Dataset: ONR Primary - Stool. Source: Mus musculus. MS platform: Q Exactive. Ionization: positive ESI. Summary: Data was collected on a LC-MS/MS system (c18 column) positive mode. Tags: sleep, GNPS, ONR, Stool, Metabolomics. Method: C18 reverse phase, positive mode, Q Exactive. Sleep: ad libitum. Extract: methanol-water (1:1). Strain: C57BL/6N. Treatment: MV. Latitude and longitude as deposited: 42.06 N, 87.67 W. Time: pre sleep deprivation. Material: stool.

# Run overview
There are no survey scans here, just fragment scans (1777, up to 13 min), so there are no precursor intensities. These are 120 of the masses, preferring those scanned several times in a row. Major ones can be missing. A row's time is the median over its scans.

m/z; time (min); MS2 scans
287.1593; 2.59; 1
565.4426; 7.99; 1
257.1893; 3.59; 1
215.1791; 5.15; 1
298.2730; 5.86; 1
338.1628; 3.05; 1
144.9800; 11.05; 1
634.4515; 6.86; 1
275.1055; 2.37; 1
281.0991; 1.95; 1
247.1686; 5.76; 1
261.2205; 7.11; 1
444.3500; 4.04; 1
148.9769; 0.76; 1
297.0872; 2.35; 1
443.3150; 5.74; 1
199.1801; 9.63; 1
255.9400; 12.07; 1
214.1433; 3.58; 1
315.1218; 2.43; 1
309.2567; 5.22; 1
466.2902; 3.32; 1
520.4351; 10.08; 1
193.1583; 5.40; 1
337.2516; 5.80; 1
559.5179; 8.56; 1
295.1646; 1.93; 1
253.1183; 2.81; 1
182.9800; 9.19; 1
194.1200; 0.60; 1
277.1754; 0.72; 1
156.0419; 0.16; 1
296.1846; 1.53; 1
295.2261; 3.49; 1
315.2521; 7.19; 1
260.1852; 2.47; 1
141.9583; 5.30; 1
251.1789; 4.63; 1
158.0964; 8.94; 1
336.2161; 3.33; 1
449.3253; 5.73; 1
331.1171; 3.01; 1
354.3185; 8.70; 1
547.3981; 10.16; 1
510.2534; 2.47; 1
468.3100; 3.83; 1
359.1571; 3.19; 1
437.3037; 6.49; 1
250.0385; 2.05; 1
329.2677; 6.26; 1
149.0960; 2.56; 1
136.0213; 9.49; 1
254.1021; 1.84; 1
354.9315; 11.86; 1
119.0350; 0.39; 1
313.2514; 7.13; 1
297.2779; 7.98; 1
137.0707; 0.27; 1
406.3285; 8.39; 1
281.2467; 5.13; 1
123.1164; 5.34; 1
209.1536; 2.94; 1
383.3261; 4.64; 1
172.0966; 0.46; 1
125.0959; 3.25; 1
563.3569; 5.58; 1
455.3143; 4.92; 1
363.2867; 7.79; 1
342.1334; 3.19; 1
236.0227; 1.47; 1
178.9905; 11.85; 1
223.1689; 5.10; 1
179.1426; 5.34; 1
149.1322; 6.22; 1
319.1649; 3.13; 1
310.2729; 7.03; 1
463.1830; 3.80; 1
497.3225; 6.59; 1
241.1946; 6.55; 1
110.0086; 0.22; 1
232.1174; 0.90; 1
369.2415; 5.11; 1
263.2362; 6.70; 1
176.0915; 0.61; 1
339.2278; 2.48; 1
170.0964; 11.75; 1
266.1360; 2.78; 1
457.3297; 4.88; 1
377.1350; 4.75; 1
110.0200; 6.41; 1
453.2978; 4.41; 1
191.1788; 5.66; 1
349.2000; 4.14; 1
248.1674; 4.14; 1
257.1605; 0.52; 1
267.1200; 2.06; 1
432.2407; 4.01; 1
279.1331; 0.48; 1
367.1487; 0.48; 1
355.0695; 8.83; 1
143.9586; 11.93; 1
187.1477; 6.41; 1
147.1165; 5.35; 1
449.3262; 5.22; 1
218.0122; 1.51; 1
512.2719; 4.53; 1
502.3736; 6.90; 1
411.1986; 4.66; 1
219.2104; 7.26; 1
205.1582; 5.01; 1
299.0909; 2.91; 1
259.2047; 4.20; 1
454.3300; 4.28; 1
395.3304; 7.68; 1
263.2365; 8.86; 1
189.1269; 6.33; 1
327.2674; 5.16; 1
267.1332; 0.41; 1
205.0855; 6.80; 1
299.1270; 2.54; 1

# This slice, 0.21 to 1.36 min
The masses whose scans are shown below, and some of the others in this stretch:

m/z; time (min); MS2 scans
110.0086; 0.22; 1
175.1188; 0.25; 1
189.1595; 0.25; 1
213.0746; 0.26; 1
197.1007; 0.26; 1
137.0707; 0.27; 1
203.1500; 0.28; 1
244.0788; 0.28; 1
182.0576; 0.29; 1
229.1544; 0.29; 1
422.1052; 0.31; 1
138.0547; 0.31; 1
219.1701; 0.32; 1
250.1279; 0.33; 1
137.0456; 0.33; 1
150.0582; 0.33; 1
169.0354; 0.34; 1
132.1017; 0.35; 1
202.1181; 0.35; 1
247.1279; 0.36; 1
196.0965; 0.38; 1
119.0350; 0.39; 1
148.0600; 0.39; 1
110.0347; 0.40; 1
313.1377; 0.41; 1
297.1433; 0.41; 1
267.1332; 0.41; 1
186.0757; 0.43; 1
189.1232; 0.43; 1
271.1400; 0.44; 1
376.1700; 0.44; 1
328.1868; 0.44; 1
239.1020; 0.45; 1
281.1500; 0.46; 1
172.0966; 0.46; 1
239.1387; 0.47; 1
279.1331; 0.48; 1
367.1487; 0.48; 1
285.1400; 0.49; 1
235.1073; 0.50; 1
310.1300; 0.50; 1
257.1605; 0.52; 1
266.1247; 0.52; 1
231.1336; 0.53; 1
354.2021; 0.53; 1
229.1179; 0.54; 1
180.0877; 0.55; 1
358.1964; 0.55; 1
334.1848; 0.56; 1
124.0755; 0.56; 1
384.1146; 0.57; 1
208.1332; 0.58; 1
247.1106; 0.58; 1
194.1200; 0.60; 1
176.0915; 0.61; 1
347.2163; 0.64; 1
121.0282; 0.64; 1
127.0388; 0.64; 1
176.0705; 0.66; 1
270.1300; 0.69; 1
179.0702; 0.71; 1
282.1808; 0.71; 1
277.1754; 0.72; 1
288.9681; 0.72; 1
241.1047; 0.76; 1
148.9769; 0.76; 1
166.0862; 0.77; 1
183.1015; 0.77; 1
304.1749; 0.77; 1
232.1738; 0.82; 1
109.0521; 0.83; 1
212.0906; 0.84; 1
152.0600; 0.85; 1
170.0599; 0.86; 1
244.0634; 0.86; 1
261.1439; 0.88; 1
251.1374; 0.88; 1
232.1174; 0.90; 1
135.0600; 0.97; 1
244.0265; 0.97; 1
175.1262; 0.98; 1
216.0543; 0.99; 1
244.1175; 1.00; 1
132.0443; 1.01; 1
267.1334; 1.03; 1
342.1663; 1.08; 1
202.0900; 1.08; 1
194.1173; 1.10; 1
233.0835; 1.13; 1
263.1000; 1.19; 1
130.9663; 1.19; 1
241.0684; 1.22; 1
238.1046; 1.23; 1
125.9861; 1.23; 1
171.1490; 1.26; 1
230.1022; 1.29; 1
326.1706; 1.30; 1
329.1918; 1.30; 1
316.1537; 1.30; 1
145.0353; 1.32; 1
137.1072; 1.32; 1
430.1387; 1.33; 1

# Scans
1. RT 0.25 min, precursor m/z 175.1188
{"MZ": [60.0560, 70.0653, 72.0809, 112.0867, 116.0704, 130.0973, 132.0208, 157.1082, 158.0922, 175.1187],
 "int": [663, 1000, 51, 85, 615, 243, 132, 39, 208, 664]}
C6H14N4O2, seen as [M+H]+. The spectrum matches Arginine, N(CCCC(N)C(=O)O)C(=N)N (MSI level 2).
Annotated peaks:
  175.1187 = precursor
  158.0922 = C6H12N3O2+
  157.1082 = C6H13N4O+
  130.0973 = C5H12N3O+
  116.0704 = C5H10NO2+ from *CCCC(N)C(=O)O
  112.0867 = C5H10N3+
  72.0809 = C4H10N+
  70.0653 = C4H8N+

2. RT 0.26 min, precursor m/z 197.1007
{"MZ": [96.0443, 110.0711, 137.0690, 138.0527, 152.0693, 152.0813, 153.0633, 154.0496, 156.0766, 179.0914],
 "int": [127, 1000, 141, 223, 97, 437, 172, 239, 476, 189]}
Elutes with scan 1, and the two masses fit one molecule, C6H14N4O2, as [M+H]+ there and [M+Na]+ here. So this ion is probably C6H14N4NaO2+.
Annotated peaks:
  156.0766 = C6H10N3O2+
  153.0633 = C5H10N2NaO2+
  138.0527 = C5H9NNaO2+
  137.0690 = C5H10N2NaO+
  110.0711 = C5H8N3+
  96.0443 = C5H6NO+
Candidates for C6H14N4O2 [M+Na]+, with the chance of each:
  Arginine, NC(N)=NCCCC(N)C(=O)O: 17%
  not listed: 83%

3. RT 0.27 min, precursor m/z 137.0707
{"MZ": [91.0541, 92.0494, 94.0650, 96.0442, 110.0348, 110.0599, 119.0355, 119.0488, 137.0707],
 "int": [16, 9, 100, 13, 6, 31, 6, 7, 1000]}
Tentatively 1-Methylnicotinamide, C[n+]1cccc(C(N)=O)c1 (C7H9N2O, [M]+). (p = 0.52).
Annotated peaks:
  137.0707 = precursor
  110.0599 = C6H8NO+
  96.0442 = C5H6NO+
  94.0650 = C6H8N+
  92.0494 = C6H6N+
Candidates for C7H9N2O [M]+, with the chance of each:
  1-Methylnicotinamide, C[n+]1cccc(C(N)=O)c1: 52%
  not listed: 48%

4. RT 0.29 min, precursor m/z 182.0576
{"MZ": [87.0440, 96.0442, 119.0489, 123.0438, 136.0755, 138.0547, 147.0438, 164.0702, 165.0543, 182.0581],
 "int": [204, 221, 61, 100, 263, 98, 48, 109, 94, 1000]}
Likely formula C7H13NO2 ([M+K]+, ion C7H13KNO2+). This ion alone may not settle the call. (p = 0.78).
Annotated peaks:
  182.0581 = precursor
  96.0442 = C5H6NO+
  87.0440 = C4H7O2+

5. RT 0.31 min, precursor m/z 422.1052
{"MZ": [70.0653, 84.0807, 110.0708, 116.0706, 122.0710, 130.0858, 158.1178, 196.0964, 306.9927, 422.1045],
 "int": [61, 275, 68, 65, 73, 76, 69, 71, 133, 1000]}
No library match. Formula: undetermined. Fragments with one fitting formula: 158.1178 C8H16NO2+, 122.0710 C6H8N3+, 116.0706 C5H10NO2+, 110.0708 C5H8N3+, 84.0807 C5H10N+, 70.0653 C4H8N+.

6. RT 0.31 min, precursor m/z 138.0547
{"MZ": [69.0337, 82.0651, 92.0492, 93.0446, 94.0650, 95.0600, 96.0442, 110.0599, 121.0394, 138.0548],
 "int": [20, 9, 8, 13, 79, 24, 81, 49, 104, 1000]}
Best ion formula, uncertain: C7H8NO2+. (p = 0.67).
Annotated peaks:
  138.0548 = precursor
  110.0599 = C6H8NO+
  96.0442 = C5H6NO+
  94.0650 = C6H8N+
  92.0492 = C6H6N+
  82.0651 = C5H8N+
  69.0337 = C4H5O+

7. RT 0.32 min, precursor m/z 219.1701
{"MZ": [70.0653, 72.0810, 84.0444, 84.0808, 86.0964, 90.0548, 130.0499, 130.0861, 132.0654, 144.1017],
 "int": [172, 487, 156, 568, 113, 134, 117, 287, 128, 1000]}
Best ion formula, uncertain: C10H23N2O3+. (p = 0.69).
Annotated peaks:
  144.1017 = C7H14NO2+
  132.0654 = C5H10NO3+
  130.0861 = C6H12NO2+
  90.0548 = C3H8NO2+
  86.0964 = C5H12N+
  84.0808 = C5H10N+
  84.0444 = C4H6NO+
  72.0810 = C4H10N+
  70.0653 = C4H8N+

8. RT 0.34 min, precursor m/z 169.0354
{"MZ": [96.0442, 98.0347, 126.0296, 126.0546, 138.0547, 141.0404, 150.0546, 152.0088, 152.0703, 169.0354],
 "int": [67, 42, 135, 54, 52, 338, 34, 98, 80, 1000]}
Best ion formula, uncertain: C5H5N4O3+. The call may need more than this one scan. (p = 0.66).
Annotated peaks:
  169.0354 = precursor
  141.0404 = C4H5N4O2+
  126.0296 = C4H4N3O2+
  98.0347 = C3H4N3O+
Candidates for C5H4N4O3 [M+H]+, with the chance of each:
  Uric acid, O=c1[nH]c(=O)c2[nH]c(O)nc2[nH]1: 38%
  2,4-dihydro-1H-pyrazolo[4,3-d]pyrimidine-3,5,7-trione, O=c1[nH]c(=O)c2[nH][nH]c(=O)c2[nH]1: 8%
  not listed: 54%

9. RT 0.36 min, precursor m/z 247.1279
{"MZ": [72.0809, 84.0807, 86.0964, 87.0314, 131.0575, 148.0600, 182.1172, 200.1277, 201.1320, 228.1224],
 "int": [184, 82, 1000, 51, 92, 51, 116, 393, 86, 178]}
[M+H]+ of C10H18N2O5; a weak lead is aspartylleucine, CC(C)CC(NC(=O)C(N)CC(=O)O)C(=O)O or something close to it. (p = 0.58).
Annotated peaks:
  148.0600 = C5H10NO4+
  86.0964 = C5H12N+
  84.0807 = C5H10N+
  72.0809 = C4H10N+

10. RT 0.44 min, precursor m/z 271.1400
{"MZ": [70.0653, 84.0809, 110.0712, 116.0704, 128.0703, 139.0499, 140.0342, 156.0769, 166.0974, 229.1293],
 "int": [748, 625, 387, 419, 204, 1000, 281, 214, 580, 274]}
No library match. Formula: undetermined. Neutral losses: C2H2O to 229.1293. Fragments with one fitting formula: 166.0974 C8H12N3O+, 140.0342 C6H6NO3+, 139.0499 C6H7N2O2+, 128.0703 C6H10NO2+, 116.0704 C5H10NO2+, 110.0712 C5H8N3+, 84.0809 C5H10N+, 70.0653 C4H8N+.

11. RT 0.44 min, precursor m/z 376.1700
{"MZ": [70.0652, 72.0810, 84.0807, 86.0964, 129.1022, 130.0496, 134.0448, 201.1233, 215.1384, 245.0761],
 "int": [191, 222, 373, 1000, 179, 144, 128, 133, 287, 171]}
[M+H]+ of C15H25N3O8; a weak lead is Ile-Glu-Asp, CCC(C)C(N)C(=O)NC(CCC(=O)O)C(=O)NC(CC(=O)O)C(=O)O or something close to it. (p = 0.52). Likely class: Polypeptides.
Annotated peaks:
  245.0761 = C9H13N2O6+
  215.1384 = C10H19N2O3+
  201.1233 = C9H17N2O3+
  134.0448 = C4H8NO4+
  130.0496 = C5H8NO3+
  129.1022 = C6H13N2O+
  86.0964 = C5H12N+
  84.0807 = C5H10N+
  72.0810 = C4H10N+
  70.0652 = C4H8N+
Candidates for C15H25N3O8 [M+H]+, with the chance of each:
  Ile-Glu-Asp, CCC(C)C(N)C(=O)NC(CCC(=O)O)C(=O)NC(CC(=O)O)C(=O)O: 33%
  Leu-Glu-Asp, CC(C)CC(N)C(=O)NC(CCC(=O)O)C(=O)NC(CC(=O)O)C(=O)O: 5%
  not listed: 62%

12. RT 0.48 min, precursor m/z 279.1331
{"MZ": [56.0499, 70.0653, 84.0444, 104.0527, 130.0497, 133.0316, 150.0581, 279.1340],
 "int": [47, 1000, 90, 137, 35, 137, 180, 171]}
[M+H]+ of C14H18N2O4; a weak lead is prolyltyrosine, O=C(O)C(Cc1ccc(O)cc1)NC(=O)C1CCCN1 or something close to it. (p = 0.66). Likely class: Carboxylic acids and derivatives.
Annotated peaks:
  279.1340 = precursor
  84.0444 = C4H6NO+
  70.0653 = C4H8N+
  56.0499 = C3H6N+

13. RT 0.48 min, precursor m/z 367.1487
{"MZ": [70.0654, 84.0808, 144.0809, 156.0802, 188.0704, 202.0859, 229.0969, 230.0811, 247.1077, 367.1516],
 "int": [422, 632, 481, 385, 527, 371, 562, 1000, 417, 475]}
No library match. Candidate ion formulas, none certain: C17H23N2O7+, score 0.88. Top candidate: [M+H]+ of C17H22N2O7. Assuming C17H23N2O7+: peaks explained: 247.1077 C13H15N2O3+, 230.0811 C13H12NO3+, 229.0969 C13H13N2O2+, 202.0859 C12H12NO2+, 188.0704 C11H10NO2+, 156.0802 C11H10N+, 144.0809 C10H10N+, 84.0808 C5H10N+, 70.0654 C4H8N+.

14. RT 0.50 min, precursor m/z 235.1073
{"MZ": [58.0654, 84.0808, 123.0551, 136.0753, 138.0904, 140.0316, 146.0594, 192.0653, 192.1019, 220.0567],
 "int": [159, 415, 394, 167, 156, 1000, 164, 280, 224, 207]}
Best ion formula, uncertain: C12H15N2O3+. (p = 0.63).
Annotated peaks:
  192.1019 = C11H14NO2+
  192.0653 = C10H10NO3+
  146.0594 = C9H8NO+
  138.0904 = C8H12NO+
  136.0753 = C8H10NO+
  123.0551 = C6H7N2O+
  84.0808 = C5H10N+
  58.0654 = C3H8N+

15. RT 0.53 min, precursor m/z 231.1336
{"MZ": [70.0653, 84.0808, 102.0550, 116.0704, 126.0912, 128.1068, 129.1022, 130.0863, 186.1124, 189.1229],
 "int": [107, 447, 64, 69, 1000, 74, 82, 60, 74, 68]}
[M+H]+ of C10H18N2O4, probably N,N'-Diacetyl-lysine, CC(=O)NCCCCC(NC(C)=O)C(=O)O. (p = 0.72). Likely class: Carboxylic acids and derivatives.
Annotated peaks:
  189.1229 = C8H17N2O3+
  186.1124 = C9H16NO3+
  130.0863 = C6H12NO2+
  129.1022 = C6H13N2O+
  128.1068 = C7H14NO+
  126.0912 = C7H12NO+
  116.0704 = C5H10NO2+
  102.0550 = C4H8NO2+
  84.0808 = C5H10N+
  70.0653 = C4H8N+
Candidates for C10H18N2O4 [M+H]+, with the chance of each:
  N,N'-Diacetyl-lysine, CC(=O)NCCCCC(NC(C)=O)C(=O)O: 72%
  not listed: 28%

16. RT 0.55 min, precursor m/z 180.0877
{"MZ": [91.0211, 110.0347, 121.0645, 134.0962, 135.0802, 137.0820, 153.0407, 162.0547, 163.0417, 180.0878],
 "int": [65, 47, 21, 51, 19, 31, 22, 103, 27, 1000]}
Best ion formula, uncertain: C7H10N5O+. A better scan would help confirm this.

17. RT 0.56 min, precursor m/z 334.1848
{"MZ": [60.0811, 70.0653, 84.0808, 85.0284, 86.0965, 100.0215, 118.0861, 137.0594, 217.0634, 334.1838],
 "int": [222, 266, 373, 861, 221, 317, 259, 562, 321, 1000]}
Probably CAR 8:1;O3, C15H27NO7, as [M+H]+. (p = 0.80).
Annotated peaks:
  334.1838 = precursor
  137.0594 = C8H9O2+
  118.0861 = C5H12NO2+
  86.0965 = C5H12N+
  85.0284 = C4H5O2+
  84.0808 = C5H10N+
  70.0653 = C4H8N+
  60.0811 = C3H10N+

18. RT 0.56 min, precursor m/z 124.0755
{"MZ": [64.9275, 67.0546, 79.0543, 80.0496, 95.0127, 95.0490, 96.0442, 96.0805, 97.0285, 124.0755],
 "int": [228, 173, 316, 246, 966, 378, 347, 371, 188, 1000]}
Ion formula C7H10NO+; adduct and structure open. Possibly formed in the source. (p = 0.96).
Annotated peaks:
  124.0755 = precursor
  96.0805 = C6H10N+
  96.0442 = C5H6NO+
  95.0490 = C6H7O+
  80.0496 = C5H6N+
  79.0543 = C6H7+
  67.0546 = C5H7+

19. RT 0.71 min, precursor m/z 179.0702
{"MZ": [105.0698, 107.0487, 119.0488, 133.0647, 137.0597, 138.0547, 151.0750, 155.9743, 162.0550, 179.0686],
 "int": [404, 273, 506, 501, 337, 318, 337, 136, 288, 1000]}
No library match. Formula: undetermined. Neutral losses: CO to 151.0750, CH2O2 to 133.0647, C2H4O2 to 119.0488, C2H2O3 to 105.0698. Fragments with one fitting formula: 138.0547 C7H8NO2+, 105.0698 C8H9+.

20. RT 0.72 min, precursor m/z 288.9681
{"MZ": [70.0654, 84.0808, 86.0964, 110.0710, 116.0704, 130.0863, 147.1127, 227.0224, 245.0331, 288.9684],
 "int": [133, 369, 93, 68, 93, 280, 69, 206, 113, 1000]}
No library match. Formula: undetermined. Fragments with one fitting formula: 86.0964 C5H12N+, 84.0808 C5H10N+, 70.0654 C4H8N+.

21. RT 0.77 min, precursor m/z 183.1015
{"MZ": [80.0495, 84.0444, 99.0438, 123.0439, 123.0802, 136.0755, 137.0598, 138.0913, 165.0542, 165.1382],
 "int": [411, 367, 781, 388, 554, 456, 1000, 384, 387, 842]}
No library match. Formula: undetermined. Neutral losses: C2H6O to 137.0598, C2H4O2 to 123.0802. Fragments with one fitting formula: 138.0913 C8H12NO+, 137.0598 C8H9O2+, 136.0755 C8H10NO+, 123.0802 C8H11O+, 123.0439 C7H7O2+, 99.0438 C5H7O2+.

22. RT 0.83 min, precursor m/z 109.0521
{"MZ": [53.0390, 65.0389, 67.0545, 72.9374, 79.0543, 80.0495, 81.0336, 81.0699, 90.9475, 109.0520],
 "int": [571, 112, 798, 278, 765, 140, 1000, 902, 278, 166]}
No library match. Formula: undetermined. Fragments with one fitting formula: 81.0336 C5H5O+, 80.0495 C5H6N+, 79.0543 C6H7+, 67.0545 C5H7+, 65.0389 C5H5+, 53.0390 C4H5+.

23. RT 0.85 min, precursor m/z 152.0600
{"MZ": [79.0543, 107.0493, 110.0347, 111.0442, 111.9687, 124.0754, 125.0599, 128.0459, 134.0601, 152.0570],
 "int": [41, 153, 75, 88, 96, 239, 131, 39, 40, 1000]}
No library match. Formula: undetermined. Fragments with one fitting formula: 111.0442 C6H7O2+, 107.0493 C7H7O+, 79.0543 C6H7+.

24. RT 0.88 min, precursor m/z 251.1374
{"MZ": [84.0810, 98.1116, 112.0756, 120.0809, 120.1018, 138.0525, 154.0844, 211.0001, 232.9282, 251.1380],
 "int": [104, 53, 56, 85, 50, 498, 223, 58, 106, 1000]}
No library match. Formula: undetermined. Fragments with one fitting formula: 120.1018 C5H14NO2+, 120.0809 C8H10N+, 112.0756 C6H10NO+, 84.0810 C5H10N+.

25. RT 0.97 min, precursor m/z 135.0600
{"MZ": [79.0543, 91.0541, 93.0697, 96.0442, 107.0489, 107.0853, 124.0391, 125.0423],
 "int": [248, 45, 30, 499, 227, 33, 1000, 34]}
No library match. Formula: undetermined.

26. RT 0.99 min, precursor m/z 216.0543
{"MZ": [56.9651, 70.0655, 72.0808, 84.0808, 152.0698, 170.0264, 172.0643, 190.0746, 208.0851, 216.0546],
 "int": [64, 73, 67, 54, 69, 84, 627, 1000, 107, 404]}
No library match. Formula: undetermined. Neutral losses: CO2 to 172.0643. Fragments with one fitting formula: 84.0808 C5H10N+, 72.0808 C4H10N+, 70.0655 C4H8N+.

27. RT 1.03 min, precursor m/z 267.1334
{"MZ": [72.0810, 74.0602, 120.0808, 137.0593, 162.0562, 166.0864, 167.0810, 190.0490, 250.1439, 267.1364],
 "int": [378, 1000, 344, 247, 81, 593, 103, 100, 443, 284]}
[M+H]+ of C13H18N2O4; probably H-Thr-Phe-OH, CC(O)C(N)C(=O)NC(Cc1ccccc1)C(=O)O or a near isomer. (p = 0.80). Likely class: Carboxylic acids and derivatives.
Annotated peaks:
  267.1364 = precursor
  190.0490 = C10H8NO3+
  167.0810 = C8H11N2O2+
  166.0864 = C9H12NO2+
  137.0593 = C8H9O2+
  120.0808 = C8H10N+
  74.0602 = C3H8NO+
  72.0810 = C4H10N+

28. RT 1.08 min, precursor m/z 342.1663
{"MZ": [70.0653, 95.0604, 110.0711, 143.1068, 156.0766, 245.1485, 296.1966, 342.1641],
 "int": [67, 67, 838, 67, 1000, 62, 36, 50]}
Best ion formula, uncertain: C15H24N3O6+. A better scan would help confirm this. (p = 0.69).
Annotated peaks:
  342.1641 = precursor
  245.1485 = C11H21N2O4+
  156.0766 = C6H10N3O2+
  143.1068 = C8H15O2+
  110.0711 = C5H8N3+
  95.0604 = C5H7N2+
  70.0653 = C4H8N+

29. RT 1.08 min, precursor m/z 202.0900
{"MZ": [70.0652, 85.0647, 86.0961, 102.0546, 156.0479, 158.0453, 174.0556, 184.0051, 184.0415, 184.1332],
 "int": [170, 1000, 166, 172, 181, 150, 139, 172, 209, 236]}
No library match. Candidate ion formulas, none certain: C9H16NO2S+, score 0.17. Neutral losses: C2H6O to 156.0479. Fragments with one fitting formula: 102.0546 C4H8NO2+, 86.0961 C5H12N+, 85.0647 C5H9O+, 70.0652 C4H8N+.

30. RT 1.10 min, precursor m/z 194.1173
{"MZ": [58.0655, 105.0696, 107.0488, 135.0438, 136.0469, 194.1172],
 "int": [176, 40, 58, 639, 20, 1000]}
[M]+ of C11H16NO2; a weak lead is (4-carboxyphenyl)methyl-trimethylazanium, C[N+](C)(C)Cc1ccc(C(=O)O)cc1 or something close to it. (p = 0.52).
Annotated peaks:
  194.1172 = precursor
  135.0438 = C8H7O2+
  107.0488 = C7H7O+
  105.0696 = C8H9+
  58.0655 = C3H8N+
Candidates for C11H16NO2 [M]+, with the chance of each:
  (4-carboxyphenyl)methyl-trimethylazanium, C[N+](C)(C)Cc1ccc(C(=O)O)cc1: 50%
  (3-carboxyphenyl)methyl-trimethylazanium, C[N+](C)(C)Cc1cccc(C(=O)O)c1: 6%
  not listed: 44%

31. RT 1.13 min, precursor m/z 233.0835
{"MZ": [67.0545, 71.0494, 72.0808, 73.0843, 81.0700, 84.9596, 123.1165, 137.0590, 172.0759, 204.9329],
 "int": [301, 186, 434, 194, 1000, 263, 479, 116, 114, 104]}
Best ion formula, uncertain: C10H17O4S+. The call may need more than this one scan. (p = 0.71).
Annotated peaks:
  137.0590 = C8H9O2+
  123.1165 = C9H15+
  81.0700 = C6H9+
  71.0494 = C4H7O+
  67.0545 = C5H7+

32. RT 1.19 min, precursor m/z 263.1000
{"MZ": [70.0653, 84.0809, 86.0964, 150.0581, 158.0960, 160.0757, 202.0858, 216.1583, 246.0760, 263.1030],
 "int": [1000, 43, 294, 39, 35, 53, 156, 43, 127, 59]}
Likely formula C13H14N2O4 ([M+H]+, ion C13H15N2O4+). (p = 0.72).
Annotated peaks:
  263.1030 = precursor
  246.0760 = C13H12NO4+
  202.0858 = C12H12NO2+
  160.0757 = C10H10NO+
  84.0809 = C5H10N+
  70.0653 = C4H8N+

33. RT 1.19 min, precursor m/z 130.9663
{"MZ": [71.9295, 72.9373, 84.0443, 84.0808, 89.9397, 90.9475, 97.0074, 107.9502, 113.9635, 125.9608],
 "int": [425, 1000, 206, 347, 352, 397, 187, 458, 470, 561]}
Likely inorganic or metal-containing ion. (p = 0.80)

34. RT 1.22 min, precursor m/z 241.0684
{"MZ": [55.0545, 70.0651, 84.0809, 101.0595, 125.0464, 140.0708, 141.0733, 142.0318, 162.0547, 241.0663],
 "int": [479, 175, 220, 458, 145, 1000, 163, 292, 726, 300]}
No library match. Formula: undetermined. Fragments with one fitting formula: 101.0595 C5H9O2+, 70.0651 C4H8N+, 55.0545 C4H7+.

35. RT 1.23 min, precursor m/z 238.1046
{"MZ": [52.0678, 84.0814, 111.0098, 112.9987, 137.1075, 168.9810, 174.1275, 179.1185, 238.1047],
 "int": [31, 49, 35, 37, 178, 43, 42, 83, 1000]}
Ion formula C10H17NNaO4+; adduct and structure open. This ion alone may not settle the call.

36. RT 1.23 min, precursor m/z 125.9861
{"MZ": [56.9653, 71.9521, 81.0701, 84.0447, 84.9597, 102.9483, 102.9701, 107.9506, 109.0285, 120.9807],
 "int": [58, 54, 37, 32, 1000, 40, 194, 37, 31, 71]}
Probably not a sample metabolite as such: calcium adduct ion, CaC3H4NO2+. (p = 0.65)

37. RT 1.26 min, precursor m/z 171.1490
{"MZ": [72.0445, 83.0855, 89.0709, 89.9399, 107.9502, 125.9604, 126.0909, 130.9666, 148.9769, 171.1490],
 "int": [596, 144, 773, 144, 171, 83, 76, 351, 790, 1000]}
Best ion formula, uncertain: C9H19N2O+.

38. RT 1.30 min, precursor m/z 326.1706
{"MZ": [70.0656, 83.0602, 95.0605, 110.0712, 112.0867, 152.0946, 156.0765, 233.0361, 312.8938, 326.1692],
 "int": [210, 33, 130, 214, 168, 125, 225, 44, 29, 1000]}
Likely formula C15H23N3O5 ([M+H]+, ion C15H24N3O5+). (p = 0.88). Likely class: Carboxylic acids and derivatives.
Annotated peaks:
  326.1692 = precursor
  156.0765 = C6H10N3O2+
  152.0946 = C8H12N2O+•
  112.0867 = C5H10N3+
  110.0712 = C5H8N3+
  95.0605 = C5H7N2+
  83.0602 = C4H7N2+
  70.0656 = C4H8N+
Candidates for C15H23N3O5 [M+H]+, with the chance of each:
  O=C(O)CCCCCCCC(=O)NC(Cc1cnc[nH]1)C(=O)O (in silico): 18%
  not listed: 82%

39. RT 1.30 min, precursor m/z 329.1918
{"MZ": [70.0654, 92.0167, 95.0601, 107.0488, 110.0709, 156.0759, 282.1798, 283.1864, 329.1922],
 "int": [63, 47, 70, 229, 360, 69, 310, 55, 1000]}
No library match. Candidate ion formulas, none certain: C13H25N6O4+, score 0.25. Neutral losses: CH2O2 to 283.1864. Fragments with one fitting formula: 156.0759 C6H10N3O2+, 110.0709 C5H8N3+, 107.0488 C7H7O+, 95.0601 C5H7N2+, 70.0654 C4H8N+.

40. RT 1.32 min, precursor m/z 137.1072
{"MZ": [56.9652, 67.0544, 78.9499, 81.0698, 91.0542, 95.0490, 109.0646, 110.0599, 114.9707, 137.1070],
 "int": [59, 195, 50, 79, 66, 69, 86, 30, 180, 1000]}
Best ion formula, uncertain: C8H13N2+. This ion alone may not settle the call.

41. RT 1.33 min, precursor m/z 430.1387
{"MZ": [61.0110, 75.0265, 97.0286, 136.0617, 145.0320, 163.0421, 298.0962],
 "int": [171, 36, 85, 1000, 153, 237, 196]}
Likely formula C16H23N5O7S ([M+H]+, ion C16H24N5O7S+). (p = 0.89). Likely class: 5'-deoxyribonucleosides.
Annotated peaks:
  298.0962 = C11H16N5O3S+
  163.0421 = C6H11O3S+
  145.0320 = C6H9O2S+
  136.0617 = C5H6N5+
  97.0286 = C5H5O2+
  61.0110 = C2H5S+
Candidates for C16H23N5O7S [M+H]+, with the chance of each:
  CSCC1OC(n2cnc3c(NC4OC(CO)C(O)C4O)ncnc32)C(O)C1O (in silico): 20%
  not listed: 80%

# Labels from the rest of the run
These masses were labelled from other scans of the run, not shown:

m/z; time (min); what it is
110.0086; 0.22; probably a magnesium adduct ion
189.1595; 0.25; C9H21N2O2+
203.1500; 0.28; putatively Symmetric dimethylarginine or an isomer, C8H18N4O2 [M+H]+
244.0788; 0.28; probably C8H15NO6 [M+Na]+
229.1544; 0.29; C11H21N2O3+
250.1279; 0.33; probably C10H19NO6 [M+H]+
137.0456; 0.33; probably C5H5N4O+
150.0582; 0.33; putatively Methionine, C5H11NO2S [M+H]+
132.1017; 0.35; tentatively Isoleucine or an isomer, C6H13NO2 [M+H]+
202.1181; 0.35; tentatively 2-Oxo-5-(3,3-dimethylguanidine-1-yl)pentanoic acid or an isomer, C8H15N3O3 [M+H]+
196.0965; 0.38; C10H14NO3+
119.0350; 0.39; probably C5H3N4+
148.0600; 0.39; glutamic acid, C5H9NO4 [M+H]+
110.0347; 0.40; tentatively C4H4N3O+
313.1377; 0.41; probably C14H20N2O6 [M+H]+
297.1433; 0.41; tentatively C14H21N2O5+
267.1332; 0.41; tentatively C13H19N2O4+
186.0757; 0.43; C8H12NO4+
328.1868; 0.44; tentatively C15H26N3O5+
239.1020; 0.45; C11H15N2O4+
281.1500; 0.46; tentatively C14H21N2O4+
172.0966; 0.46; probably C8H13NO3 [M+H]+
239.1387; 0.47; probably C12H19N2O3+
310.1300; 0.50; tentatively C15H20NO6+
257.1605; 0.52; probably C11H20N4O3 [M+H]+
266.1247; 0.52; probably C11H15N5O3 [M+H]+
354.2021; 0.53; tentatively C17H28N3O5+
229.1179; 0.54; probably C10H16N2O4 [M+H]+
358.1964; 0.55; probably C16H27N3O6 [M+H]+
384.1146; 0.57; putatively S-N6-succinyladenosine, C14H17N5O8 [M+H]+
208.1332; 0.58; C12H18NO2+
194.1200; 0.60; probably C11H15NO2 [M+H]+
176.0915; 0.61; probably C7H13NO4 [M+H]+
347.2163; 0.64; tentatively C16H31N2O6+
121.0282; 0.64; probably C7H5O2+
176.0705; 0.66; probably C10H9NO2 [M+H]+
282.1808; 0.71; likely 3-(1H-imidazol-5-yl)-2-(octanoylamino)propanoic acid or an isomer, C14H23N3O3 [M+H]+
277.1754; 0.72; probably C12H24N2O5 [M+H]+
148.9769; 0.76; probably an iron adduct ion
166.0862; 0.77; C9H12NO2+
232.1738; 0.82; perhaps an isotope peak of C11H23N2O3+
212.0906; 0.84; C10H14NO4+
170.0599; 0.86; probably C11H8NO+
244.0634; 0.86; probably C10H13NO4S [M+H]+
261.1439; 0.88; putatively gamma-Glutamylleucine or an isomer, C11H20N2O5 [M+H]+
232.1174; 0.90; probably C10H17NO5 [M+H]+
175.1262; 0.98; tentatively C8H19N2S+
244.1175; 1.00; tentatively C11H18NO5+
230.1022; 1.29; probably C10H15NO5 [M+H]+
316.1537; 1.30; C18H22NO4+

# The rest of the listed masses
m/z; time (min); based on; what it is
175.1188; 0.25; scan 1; putatively Arginine, C6H14N4O2 [M+H]+
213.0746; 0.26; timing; probably [M+K]+ of the molecule that gives 175.1188 (putatively Arginine)
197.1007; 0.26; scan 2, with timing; probably [M+Na]+ of the molecule that gives 175.1188 (putatively Arginine)
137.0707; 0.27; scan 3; tentatively 1-Methylnicotinamide, C7H9N2O [M]+
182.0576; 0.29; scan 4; probably C7H13NO2 [M+K]+
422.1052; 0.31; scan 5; unlabelled
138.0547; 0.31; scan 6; tentatively C7H8NO2+
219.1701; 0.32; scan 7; tentatively C10H23N2O3+
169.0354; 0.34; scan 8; tentatively C5H5N4O3+
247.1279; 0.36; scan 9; tentatively aspartylleucine or an isomer, C10H18N2O5 [M+H]+
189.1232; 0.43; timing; probably [M+NH4]+ of the molecule that gives 172.0966 (C8H13NO3)
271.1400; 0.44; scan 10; unlabelled
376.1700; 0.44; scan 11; tentatively Ile-Glu-Asp or an isomer, C15H25N3O8 [M+H]+
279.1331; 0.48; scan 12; tentatively prolyltyrosine or an isomer, C14H18N2O4 [M+H]+
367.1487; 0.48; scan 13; unlabelled
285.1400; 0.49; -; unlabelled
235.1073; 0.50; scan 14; tentatively C12H15N2O3+
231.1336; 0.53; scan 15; likely N,N'-Diacetyl-lysine, C10H18N2O4 [M+H]+
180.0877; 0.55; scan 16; tentatively C7H10N5O+
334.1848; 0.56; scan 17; likely CAR 8:1;O3, C15H27NO7 [M+H]+
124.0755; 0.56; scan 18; C7H10NO+
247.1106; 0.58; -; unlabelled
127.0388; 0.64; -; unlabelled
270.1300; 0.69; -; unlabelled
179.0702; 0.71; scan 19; unlabelled
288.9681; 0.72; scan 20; unlabelled
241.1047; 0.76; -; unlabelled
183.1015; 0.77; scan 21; unlabelled
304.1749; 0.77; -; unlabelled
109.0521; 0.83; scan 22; unlabelled
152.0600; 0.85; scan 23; unlabelled
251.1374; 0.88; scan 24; unlabelled
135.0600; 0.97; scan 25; unlabelled
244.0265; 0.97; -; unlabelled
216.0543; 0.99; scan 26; unlabelled
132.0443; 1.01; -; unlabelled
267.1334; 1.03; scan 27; likely H-Thr-Phe-OH or an isomer, C13H18N2O4 [M+H]+
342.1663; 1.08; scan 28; tentatively C15H24N3O6+
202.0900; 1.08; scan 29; unlabelled
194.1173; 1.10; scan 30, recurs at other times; tentatively (4-carboxyphenyl)methyl-trimethylazanium or an isomer, C11H16NO2 [M]+, usually a lab contaminant (perhaps background, or a peak's tail)
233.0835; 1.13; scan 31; tentatively C10H17O4S+
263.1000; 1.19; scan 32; probably C13H14N2O4 [M+H]+
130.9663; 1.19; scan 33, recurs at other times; probably an inorganic or metal-containing ion (perhaps background, or a peak's tail)
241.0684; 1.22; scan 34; unlabelled
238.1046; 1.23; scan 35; probably C10H17NNaO4+
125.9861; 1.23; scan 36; probably a calcium adduct ion
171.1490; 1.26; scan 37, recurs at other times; tentatively C9H19N2O+ (perhaps background, or a peak's tail)
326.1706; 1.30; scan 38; probably C15H23N3O5 [M+H]+
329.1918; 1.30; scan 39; unlabelled
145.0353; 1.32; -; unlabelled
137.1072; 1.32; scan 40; tentatively C8H13N2+
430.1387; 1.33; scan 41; probably C16H23N5O7S [M+H]+

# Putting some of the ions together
- At 0.25 min, 3 masses probably come from one molecule, putatively Arginine (C6H14N4O2): 175.1188 [M+H]+, 197.1007 [M+Na]+ and 213.0746 [M+K]+.
- At 0.46 min, 2 masses probably come from one molecule, C8H13NO3: 172.0966 [M+H]+ and 189.1232 [M+NH4]+.